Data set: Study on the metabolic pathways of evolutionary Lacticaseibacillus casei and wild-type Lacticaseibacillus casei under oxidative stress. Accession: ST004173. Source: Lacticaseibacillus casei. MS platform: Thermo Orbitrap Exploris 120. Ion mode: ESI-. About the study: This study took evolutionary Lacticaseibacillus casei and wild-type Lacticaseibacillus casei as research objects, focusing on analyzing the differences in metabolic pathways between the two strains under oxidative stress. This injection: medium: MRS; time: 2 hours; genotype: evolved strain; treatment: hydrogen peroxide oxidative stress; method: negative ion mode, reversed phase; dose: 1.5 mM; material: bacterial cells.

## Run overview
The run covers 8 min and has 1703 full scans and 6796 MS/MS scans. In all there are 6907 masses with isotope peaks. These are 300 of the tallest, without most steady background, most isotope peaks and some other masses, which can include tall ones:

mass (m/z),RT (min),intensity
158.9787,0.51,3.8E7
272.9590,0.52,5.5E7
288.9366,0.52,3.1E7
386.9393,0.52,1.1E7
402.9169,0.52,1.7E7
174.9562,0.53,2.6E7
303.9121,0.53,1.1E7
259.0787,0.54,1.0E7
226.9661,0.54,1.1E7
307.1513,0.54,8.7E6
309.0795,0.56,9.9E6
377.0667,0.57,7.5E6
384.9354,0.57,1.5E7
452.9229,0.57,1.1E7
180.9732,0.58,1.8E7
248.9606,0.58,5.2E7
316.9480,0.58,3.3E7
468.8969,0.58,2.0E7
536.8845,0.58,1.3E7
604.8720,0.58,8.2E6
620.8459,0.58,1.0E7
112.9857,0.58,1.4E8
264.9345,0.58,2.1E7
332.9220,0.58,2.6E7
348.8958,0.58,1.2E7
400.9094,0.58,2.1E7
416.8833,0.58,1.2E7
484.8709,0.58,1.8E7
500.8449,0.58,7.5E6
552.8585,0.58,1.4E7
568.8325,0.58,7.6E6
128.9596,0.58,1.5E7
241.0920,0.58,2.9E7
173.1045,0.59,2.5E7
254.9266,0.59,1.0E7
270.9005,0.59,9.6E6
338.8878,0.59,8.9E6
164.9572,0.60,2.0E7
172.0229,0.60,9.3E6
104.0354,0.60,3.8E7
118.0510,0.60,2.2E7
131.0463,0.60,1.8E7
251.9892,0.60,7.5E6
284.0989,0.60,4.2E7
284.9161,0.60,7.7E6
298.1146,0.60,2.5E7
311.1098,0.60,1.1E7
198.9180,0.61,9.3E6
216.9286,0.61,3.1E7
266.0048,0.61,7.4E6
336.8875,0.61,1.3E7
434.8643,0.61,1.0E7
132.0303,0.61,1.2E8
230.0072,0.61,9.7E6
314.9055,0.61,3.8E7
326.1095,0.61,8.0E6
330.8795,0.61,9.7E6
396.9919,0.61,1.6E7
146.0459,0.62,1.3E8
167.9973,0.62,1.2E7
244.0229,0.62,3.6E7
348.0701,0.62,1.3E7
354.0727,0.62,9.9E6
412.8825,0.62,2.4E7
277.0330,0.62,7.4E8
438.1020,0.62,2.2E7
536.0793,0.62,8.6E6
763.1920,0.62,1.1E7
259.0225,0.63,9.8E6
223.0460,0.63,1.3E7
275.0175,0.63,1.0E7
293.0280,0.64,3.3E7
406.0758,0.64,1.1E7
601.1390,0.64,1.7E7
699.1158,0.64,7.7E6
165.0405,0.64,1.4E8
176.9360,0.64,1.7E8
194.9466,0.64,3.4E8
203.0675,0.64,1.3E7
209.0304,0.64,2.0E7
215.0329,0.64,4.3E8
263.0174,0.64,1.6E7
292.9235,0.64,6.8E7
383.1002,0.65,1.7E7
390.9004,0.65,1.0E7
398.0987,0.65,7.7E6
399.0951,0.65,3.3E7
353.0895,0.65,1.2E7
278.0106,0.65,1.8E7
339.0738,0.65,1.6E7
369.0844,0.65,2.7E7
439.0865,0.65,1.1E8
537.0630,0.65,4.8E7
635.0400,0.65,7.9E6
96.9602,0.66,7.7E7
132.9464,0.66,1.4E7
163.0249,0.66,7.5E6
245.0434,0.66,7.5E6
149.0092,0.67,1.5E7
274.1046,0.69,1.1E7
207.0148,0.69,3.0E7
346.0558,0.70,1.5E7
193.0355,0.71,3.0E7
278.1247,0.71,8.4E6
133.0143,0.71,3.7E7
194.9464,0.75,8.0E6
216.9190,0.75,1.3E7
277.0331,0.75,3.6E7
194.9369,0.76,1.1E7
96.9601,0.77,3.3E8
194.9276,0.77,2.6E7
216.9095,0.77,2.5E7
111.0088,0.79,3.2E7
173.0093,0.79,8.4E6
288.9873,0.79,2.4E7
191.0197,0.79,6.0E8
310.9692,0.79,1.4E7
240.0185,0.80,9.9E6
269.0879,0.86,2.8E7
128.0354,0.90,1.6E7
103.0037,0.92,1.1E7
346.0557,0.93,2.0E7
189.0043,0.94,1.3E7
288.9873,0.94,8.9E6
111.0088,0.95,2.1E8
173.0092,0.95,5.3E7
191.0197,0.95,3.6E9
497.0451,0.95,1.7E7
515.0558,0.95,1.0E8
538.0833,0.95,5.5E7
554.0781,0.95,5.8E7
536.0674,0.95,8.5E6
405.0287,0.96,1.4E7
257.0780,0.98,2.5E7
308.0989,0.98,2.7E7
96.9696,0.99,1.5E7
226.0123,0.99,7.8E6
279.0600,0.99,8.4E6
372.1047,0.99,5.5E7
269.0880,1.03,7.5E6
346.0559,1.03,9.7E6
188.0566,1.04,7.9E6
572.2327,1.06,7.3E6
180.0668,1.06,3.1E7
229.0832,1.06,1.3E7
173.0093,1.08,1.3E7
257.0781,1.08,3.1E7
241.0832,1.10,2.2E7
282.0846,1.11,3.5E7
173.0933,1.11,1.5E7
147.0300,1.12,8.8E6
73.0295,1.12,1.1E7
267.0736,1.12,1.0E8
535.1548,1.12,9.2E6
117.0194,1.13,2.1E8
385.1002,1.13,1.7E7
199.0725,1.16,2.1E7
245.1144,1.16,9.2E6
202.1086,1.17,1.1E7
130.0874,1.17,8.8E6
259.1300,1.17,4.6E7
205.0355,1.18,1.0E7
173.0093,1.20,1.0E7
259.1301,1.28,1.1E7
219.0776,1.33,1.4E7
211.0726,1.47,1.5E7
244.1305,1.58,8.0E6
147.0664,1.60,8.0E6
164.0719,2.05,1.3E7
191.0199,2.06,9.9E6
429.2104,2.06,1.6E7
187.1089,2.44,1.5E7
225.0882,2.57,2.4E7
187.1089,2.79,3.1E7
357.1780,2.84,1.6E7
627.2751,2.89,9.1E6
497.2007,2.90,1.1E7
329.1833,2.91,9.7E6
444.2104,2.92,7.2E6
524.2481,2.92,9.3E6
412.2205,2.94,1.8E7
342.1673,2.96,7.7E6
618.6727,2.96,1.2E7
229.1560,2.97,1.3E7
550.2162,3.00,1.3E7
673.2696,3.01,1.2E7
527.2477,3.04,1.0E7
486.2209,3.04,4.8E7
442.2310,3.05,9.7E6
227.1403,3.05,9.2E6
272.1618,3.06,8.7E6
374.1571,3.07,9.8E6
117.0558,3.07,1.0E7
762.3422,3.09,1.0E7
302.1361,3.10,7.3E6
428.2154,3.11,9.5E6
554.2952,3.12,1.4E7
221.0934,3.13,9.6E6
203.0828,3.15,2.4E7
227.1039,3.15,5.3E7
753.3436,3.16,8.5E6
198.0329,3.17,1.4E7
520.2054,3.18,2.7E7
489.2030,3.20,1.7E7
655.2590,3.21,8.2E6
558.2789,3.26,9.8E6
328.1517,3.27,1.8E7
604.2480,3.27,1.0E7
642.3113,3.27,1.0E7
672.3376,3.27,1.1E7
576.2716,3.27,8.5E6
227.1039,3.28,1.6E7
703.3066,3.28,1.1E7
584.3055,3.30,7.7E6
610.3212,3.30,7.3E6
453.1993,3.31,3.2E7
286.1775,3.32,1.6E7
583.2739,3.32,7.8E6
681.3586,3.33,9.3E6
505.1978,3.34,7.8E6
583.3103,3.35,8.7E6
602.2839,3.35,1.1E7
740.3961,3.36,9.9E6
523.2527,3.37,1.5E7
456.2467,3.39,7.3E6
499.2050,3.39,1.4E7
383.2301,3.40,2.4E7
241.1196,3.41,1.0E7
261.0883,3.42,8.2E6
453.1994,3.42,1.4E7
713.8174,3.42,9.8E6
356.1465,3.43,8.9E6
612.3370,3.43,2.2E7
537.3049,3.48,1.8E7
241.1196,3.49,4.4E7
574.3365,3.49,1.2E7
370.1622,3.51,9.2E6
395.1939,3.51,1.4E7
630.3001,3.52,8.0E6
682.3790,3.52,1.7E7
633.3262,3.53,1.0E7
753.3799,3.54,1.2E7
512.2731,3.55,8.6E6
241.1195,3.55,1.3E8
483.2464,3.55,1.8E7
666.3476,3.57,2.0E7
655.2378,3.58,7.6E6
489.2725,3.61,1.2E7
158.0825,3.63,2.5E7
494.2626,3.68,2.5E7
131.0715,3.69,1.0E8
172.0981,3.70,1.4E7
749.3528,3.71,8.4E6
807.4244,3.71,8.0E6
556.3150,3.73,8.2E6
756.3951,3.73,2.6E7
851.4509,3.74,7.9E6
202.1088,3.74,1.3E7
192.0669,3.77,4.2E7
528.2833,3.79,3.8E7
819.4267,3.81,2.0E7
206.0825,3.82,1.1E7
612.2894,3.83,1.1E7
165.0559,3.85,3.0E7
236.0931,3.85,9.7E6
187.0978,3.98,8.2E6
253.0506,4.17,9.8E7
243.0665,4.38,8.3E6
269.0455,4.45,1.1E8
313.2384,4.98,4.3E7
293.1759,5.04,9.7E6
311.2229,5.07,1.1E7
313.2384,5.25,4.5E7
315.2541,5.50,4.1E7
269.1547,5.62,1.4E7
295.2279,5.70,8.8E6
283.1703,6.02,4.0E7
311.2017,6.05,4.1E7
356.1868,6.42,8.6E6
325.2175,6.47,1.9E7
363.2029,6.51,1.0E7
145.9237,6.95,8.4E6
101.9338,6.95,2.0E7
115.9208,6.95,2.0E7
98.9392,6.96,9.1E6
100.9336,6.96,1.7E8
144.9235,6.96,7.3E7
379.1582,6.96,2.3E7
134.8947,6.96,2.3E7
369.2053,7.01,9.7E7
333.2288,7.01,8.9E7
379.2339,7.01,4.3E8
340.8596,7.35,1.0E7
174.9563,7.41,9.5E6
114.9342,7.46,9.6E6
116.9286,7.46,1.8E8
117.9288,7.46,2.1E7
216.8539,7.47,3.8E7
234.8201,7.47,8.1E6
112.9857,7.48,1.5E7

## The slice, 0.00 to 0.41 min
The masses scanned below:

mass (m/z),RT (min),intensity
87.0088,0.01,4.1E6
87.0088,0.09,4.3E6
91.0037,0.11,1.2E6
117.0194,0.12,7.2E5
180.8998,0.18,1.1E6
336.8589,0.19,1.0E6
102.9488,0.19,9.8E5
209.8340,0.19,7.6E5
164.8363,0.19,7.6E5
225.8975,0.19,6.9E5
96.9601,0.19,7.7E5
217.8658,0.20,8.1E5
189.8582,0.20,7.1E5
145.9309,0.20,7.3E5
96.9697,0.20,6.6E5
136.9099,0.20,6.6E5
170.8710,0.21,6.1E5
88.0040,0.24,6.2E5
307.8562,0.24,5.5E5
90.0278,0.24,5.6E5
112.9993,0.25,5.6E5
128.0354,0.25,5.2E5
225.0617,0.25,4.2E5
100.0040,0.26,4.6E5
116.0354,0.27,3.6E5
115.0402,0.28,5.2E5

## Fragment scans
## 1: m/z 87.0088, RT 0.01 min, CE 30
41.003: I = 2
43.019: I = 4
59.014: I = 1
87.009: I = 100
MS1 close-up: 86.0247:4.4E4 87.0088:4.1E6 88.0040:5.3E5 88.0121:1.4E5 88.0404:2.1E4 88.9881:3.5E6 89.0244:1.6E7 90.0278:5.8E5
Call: Fragment formulas: 59.014 C2H3O2-, 43.019 C2H3O-, 41.003 C2HO-. The ion is C3H3O3-.

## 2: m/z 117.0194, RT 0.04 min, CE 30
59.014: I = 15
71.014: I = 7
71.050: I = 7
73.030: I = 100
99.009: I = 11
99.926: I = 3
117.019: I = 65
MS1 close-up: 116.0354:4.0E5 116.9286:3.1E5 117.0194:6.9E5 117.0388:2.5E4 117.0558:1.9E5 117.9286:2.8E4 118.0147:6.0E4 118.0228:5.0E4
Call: Peaks explained: 99.009 C4H3O3-, 73.030 C3H5O2-, 71.014 C3H3O2-, 59.014 C2H3O2-. The ion is C4H5O4-.

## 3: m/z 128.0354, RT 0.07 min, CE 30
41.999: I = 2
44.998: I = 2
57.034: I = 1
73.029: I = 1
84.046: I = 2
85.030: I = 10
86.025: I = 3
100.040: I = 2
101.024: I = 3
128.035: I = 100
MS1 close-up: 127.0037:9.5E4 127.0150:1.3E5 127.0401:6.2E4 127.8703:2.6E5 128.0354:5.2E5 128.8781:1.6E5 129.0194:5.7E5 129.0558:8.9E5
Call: Assigned ions: 86.025 C3H4NO2-, 85.030 C4H5O2-. The ion is C5H6NO3-.

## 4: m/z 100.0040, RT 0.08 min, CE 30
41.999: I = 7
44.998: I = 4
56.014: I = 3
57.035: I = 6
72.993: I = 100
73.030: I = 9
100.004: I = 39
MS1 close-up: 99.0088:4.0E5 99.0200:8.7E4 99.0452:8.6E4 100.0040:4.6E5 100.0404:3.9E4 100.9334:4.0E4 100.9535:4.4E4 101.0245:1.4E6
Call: Assigned ions: 72.993 C2HO3-, 41.999 CNO-. The ion is C3H2NO3-.

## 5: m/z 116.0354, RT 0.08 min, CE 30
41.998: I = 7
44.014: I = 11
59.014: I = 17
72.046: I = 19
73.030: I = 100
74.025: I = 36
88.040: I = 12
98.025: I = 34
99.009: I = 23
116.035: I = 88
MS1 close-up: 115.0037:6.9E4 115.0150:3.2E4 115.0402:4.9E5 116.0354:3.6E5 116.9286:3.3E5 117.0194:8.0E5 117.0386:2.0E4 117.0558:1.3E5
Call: Peaks explained: 99.009 C4H3O3-, 98.025 C4H4NO2-, 74.025 C2H4NO2-, 73.030 C3H5O2-, 72.046 C3H6NO-, 59.014 C2H3O2-. Likely formula C4H7NO3 ([M-H]-, ion C4H6NO3-).
Chance of each structure for C4H7NO3 [M-H]-:
  Succinamic acid, NC(=O)CCC(=O)O: 0.10
  something else: 0.90

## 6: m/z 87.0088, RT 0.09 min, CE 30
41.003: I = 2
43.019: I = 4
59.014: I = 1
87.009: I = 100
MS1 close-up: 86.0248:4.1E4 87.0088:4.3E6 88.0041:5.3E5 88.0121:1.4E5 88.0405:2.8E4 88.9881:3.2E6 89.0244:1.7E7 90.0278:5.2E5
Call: Fragment formulas: 59.014 C2H3O2-, 43.019 C2H3O-, 41.003 C2HO-. The ion is C3H3O3-.

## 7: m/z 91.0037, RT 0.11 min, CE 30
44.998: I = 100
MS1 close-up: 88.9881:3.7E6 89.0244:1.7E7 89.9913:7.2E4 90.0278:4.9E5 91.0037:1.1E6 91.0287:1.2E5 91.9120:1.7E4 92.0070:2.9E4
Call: The ion is C2H3O4-.

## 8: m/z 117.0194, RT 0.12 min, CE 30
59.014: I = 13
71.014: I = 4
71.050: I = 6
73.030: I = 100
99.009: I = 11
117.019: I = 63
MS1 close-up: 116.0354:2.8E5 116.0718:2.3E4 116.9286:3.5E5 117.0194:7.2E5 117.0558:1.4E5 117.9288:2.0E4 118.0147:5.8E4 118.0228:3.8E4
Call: The ion is C4H5O4-.

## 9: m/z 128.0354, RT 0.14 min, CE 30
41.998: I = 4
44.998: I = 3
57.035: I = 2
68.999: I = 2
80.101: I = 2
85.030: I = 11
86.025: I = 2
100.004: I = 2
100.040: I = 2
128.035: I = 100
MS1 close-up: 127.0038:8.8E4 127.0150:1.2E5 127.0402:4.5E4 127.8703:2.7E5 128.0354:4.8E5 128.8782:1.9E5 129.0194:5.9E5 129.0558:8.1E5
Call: Peaks explained: 86.025 C3H4NO2-, 85.030 C4H5O2-, 44.998 CHO2-, 41.998 CNO-. The ion is C5H6NO3-.

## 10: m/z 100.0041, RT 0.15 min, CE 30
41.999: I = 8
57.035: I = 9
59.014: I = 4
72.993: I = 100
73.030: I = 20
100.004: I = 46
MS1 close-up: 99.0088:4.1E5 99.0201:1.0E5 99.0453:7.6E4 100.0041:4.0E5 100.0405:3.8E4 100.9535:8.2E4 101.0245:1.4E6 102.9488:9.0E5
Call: Peaks explained: 72.993 C2HO3-, 41.999 CNO-. Likely formula C3H3NO3 ([M-H]-, ion C3H2NO3-).
Chance of each structure for C3H3NO3 [M-H]-:
  2-cyano-2-hydroxyacetic acid, N#CC(O)C(=O)O (in silico): 0.15
  [C-]#[N+]C(O)C(=O)O (in silico): 0.05
  something else: 0.80

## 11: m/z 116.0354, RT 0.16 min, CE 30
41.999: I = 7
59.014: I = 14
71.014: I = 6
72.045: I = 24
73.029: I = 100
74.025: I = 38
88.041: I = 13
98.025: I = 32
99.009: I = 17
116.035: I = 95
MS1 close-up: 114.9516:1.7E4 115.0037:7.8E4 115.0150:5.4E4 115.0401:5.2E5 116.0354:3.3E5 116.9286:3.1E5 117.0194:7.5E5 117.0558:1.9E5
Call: Likely formula C4H7NO3 ([M-H]-, ion C4H6NO3-).
Chance of each structure for C4H7NO3 [M-H]-:
  Succinamic acid, NC(=O)CCC(=O)O: 0.10
  something else: 0.90

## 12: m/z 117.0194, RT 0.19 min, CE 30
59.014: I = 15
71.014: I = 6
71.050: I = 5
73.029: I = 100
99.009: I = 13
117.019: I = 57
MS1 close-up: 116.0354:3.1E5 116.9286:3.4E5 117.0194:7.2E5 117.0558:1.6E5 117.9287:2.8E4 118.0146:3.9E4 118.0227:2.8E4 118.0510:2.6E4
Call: The ion is C4H5O4-.

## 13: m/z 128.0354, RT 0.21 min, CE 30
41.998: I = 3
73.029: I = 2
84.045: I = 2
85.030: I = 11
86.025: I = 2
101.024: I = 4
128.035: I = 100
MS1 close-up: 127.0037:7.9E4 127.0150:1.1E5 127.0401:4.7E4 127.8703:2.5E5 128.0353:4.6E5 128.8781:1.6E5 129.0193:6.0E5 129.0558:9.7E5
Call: Fragment formulas: 101.024 C4H5O3-, 85.030 C4H5O2-. The ion is C5H6NO3-.

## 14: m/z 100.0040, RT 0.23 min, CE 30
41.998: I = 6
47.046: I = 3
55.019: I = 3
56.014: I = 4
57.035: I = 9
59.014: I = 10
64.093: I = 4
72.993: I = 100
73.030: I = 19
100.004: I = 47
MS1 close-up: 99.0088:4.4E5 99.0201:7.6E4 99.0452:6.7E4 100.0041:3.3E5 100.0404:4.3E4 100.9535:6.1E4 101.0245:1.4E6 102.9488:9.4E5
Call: Likely formula C3H3NO3 ([M-H]-, ion C3H2NO3-).
Chance of each structure for C3H3NO3 [M-H]-:
  2-cyano-2-hydroxyacetic acid, N#CC(O)C(=O)O (in silico): 0.15
  [C-]#[N+]C(O)C(=O)O (in silico): 0.05
  something else: 0.80

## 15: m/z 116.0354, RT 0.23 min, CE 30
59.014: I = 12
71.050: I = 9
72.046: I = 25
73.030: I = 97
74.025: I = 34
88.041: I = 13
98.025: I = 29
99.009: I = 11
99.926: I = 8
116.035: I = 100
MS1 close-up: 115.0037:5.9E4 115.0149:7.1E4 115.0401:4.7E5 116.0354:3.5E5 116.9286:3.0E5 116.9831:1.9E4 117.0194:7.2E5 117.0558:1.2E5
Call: Likely formula C4H7NO3 ([M-H]-, ion C4H6NO3-).
Chance of each structure for C4H7NO3 [M-H]-:
  Succinamic acid, NC(=O)CCC(=O)O: 0.10
  something else: 0.90

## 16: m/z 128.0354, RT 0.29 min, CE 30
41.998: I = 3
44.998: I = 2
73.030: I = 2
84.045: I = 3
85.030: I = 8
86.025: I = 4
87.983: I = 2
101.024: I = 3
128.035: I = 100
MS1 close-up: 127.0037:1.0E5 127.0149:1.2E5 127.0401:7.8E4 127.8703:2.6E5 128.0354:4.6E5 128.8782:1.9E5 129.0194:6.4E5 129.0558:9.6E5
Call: The ion is C5H6NO3-.

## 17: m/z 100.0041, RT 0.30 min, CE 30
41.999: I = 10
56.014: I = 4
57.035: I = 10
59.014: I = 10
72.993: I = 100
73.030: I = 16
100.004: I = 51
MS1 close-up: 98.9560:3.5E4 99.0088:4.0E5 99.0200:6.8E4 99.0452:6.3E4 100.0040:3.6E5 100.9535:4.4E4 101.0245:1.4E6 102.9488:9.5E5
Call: Likely formula C3H3NO3 ([M-H]-, ion C3H2NO3-).
Chance of each structure for C3H3NO3 [M-H]-:
  2-cyano-2-hydroxyacetic acid, N#CC(O)C(=O)O (in silico): 0.15
  [C-]#[N+]C(O)C(=O)O (in silico): 0.05
  something else: 0.80

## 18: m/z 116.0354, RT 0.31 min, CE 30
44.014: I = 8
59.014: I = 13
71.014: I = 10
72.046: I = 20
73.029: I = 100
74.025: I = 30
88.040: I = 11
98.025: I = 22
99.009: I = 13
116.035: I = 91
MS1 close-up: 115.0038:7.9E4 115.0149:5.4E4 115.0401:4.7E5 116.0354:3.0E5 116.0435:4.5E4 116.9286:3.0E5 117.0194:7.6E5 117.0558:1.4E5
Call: Likely formula C4H7NO3 ([M-H]-, ion C4H6NO3-).
Chance of each structure for C4H7NO3 [M-H]-:
  Succinamic acid, NC(=O)CCC(=O)O: 0.10
  something else: 0.90

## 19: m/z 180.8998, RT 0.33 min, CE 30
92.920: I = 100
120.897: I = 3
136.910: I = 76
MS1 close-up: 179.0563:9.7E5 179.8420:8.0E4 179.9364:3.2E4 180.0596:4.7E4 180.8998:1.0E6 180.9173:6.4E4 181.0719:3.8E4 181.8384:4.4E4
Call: Likely inorganic or metal-containing ion. This scan alone may not settle the call.

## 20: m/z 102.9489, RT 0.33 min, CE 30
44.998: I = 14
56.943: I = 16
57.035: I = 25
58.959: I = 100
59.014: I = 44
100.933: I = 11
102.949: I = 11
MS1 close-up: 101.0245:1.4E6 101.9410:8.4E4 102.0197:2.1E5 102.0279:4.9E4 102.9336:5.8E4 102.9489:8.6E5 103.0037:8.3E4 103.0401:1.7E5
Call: Losses from the precursor: CO2 to 58.959, CH2O2 to 56.943.

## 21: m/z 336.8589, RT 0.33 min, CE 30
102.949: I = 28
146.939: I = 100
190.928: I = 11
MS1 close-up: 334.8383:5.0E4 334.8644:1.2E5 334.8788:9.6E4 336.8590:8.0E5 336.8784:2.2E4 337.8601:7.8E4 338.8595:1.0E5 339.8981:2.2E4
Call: Likely inorganic or metal-containing ion.

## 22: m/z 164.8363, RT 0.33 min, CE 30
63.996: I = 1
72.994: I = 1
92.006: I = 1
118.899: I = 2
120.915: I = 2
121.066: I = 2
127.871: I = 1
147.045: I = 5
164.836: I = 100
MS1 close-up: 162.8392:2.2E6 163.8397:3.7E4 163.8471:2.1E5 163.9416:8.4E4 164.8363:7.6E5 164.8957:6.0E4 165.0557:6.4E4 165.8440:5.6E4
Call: Unknown.

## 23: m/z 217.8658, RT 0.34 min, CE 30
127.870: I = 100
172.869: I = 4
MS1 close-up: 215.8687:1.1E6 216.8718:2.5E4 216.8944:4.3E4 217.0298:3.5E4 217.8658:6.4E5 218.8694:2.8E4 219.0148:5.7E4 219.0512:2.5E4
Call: Likely inorganic or metal-containing ion.

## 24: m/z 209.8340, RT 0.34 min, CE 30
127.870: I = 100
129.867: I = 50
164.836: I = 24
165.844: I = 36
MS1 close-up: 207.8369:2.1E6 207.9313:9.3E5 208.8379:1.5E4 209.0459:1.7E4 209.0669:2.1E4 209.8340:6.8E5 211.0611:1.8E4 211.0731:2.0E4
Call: Likely inorganic or metal-containing ion.

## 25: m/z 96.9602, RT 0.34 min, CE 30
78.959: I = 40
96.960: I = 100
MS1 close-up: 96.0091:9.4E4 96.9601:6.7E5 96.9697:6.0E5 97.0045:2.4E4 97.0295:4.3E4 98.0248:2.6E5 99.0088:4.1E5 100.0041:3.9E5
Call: Likely inorganic or metal-containing ion. The spectrum may be mixed.

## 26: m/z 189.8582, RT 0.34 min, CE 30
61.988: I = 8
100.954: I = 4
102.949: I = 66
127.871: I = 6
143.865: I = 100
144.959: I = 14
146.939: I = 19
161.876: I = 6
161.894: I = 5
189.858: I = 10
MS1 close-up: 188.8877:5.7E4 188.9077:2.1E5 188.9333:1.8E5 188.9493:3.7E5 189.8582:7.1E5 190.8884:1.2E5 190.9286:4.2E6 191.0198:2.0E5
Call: Likely inorganic or metal-containing ion.

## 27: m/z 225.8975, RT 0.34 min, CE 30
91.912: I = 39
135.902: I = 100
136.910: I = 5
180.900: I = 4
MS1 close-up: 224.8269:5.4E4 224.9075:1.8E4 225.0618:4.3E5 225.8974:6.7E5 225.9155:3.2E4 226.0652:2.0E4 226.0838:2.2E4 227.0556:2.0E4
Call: Likely inorganic or metal-containing ion.

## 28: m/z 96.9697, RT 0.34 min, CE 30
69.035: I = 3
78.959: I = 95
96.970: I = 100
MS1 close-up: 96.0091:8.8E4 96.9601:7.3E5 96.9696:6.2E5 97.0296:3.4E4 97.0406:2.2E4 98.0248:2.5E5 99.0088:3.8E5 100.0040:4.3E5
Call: Likely inorganic or metal-containing ion. The spectrum may be mixed.

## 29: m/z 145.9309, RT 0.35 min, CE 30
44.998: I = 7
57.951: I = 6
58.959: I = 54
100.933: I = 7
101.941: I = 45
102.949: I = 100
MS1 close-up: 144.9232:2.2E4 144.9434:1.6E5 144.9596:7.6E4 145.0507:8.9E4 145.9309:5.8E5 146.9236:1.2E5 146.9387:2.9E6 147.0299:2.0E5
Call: Likely inorganic or metal-containing ion.

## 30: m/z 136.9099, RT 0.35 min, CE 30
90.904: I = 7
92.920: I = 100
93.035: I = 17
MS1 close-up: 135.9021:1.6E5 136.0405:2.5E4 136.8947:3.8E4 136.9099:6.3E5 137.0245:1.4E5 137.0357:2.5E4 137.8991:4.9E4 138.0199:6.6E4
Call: Losses from the precursor: CO2 to 92.920.

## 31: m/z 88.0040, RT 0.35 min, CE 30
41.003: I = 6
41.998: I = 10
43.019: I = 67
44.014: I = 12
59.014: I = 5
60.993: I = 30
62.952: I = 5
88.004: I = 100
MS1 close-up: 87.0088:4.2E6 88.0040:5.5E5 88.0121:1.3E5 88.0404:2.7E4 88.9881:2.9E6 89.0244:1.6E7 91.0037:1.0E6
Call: Losses from the precursor: HCN to 60.993, CO2 to 44.014, CH2O2 to 41.998. Fragments with one fitting formula: 41.003 C2HO-.

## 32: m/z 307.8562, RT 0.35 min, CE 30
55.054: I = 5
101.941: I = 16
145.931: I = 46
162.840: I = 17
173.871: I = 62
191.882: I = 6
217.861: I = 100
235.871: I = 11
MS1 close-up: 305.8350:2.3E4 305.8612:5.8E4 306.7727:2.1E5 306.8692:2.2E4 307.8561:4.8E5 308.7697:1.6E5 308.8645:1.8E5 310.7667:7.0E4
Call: Likely inorganic or metal-containing ion.

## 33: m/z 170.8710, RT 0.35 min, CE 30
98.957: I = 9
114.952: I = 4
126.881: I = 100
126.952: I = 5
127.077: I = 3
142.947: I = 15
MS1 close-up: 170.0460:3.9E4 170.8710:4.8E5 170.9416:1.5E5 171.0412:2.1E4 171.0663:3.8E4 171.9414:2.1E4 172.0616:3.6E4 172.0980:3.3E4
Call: Likely inorganic or metal-containing ion.

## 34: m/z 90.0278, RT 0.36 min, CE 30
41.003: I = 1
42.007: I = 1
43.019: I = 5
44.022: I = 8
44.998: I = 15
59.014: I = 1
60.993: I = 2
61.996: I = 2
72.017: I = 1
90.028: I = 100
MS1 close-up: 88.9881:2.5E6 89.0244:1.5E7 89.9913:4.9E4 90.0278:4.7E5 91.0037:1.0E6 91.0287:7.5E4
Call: The ion is C3H5O3-. What was isolated is the M+1 isotope of that ion.

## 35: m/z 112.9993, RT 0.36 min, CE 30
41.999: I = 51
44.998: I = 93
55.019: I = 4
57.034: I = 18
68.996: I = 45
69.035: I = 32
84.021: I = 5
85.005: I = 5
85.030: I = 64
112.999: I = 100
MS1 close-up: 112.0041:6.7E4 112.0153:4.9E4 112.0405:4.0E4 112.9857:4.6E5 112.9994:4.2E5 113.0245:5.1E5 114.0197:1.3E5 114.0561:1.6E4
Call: Assigned ions: 85.005 C2HN2O2-, 44.998 CHO2-, 41.999 CNO-. Likely formula C3H2N2O3 ([M-H]-, ion C3HN2O3-). The spectrum may be mixed.

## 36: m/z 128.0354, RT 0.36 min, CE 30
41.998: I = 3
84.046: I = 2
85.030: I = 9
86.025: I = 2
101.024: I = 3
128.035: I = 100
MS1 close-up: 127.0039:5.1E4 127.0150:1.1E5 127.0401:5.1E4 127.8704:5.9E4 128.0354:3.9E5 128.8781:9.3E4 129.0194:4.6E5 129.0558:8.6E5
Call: Assigned product ions: 85.030 C4H5O2-, 41.998 CNO-. The ion is C5H6NO3-.

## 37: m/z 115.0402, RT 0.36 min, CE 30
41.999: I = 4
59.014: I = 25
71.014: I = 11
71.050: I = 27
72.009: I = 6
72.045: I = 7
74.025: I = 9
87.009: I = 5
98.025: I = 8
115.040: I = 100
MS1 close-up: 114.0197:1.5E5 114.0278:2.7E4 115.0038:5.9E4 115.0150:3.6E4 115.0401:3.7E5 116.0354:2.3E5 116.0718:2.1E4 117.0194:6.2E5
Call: Likely formula C5H8O3 ([M-H]-, ion C5H7O3-). Likely class: Fatty Acyls.
Chance of each structure for C5H8O3 [M-H]-:
  5-oxopentanoate, O=CCCCC(=O)O: 0.49
  Levulinic acid, CC(=O)CCC(=O)O: 0.04
  something else: 0.47

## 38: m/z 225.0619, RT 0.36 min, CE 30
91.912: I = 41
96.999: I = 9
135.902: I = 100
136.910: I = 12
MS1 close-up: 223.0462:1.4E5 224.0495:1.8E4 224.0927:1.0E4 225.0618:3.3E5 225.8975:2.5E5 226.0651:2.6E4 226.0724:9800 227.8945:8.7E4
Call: Tentative composition C7H13O8-. Some main peaks are unassigned, so the spectrum may be mixed.

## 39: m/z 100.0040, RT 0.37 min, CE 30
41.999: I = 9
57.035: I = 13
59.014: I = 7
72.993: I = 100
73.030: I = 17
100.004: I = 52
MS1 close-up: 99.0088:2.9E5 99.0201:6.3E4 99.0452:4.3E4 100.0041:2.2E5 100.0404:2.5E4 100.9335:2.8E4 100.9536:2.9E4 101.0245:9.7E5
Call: Likely formula C3H3NO3 ([M-H]-, ion C3H2NO3-).
Chance of each structure for C3H3NO3 [M-H]-:
  2-cyano-2-hydroxyacetic acid, N#CC(O)C(=O)O (in silico): 0.15
  [C-]#[N+]C(O)C(=O)O (in silico): 0.05
  something else: 0.80

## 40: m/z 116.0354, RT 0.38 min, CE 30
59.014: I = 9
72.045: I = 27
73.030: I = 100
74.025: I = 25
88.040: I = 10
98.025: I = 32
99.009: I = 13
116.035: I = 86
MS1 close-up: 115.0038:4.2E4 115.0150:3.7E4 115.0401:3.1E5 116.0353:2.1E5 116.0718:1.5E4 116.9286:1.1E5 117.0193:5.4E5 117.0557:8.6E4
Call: Peaks explained: 99.009 C4H3O3-, 98.025 C4H4NO2-, 88.040 C3H6NO2-, 74.025 C2H4NO2-, 73.030 C3H5O2-, 72.045 C3H6NO-. Likely formula C4H7NO3 ([M-H]-, ion C4H6NO3-).
Chance of each structure for C4H7NO3 [M-H]-:
  Succinamic acid, NC(=O)CCC(=O)O: 0.10
  something else: 0.90

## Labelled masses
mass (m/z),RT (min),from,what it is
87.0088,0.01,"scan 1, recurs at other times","C3H3O3- (perhaps background, or a peak's tail)"
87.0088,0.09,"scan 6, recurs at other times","C3H3O3- (perhaps background, or a peak's tail)"
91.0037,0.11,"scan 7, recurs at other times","C2H3O4- (perhaps background, or a peak's tail)"
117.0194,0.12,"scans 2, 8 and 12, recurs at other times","C4H5O4- (perhaps background, or a peak's tail)"
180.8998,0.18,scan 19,probably an inorganic or metal-containing ion
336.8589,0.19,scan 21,probably an inorganic or metal-containing ion
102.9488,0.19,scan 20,not assigned
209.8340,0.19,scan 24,probably an inorganic or metal-containing ion
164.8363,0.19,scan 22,not assigned
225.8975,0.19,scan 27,probably an inorganic or metal-containing ion
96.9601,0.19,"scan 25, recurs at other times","probably an inorganic or metal-containing ion (perhaps background, or a peak's tail)"
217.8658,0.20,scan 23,probably an inorganic or metal-containing ion
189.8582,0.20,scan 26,probably an inorganic or metal-containing ion
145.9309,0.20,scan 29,probably an inorganic or metal-containing ion
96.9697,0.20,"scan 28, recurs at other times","probably an inorganic or metal-containing ion (perhaps background, or a peak's tail)"
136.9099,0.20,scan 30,not assigned
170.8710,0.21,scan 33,probably an inorganic or metal-containing ion
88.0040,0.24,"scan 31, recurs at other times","not assigned (perhaps background, or a peak's tail)"
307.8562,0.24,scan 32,probably an inorganic or metal-containing ion
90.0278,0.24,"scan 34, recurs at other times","perhaps an isotope peak of C3H5O3- (perhaps background, or a peak's tail)"
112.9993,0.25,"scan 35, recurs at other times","probably C3H2N2O3 [M-H]- (the spectrum may be mixed) (perhaps background, or a peak's tail)"
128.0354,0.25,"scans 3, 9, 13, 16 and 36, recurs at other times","C5H6NO3- (perhaps background, or a peak's tail)"
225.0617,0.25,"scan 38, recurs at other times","tentatively C7H13O8- (the spectrum may be mixed) (perhaps background, or a peak's tail)"
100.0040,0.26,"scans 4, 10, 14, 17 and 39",probably C3H3NO3 [M-H]-
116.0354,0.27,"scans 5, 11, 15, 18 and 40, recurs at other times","probably C4H7NO3 [M-H]- (perhaps background, or a peak's tail)"
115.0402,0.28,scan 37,probably C5H8O3 [M-H]-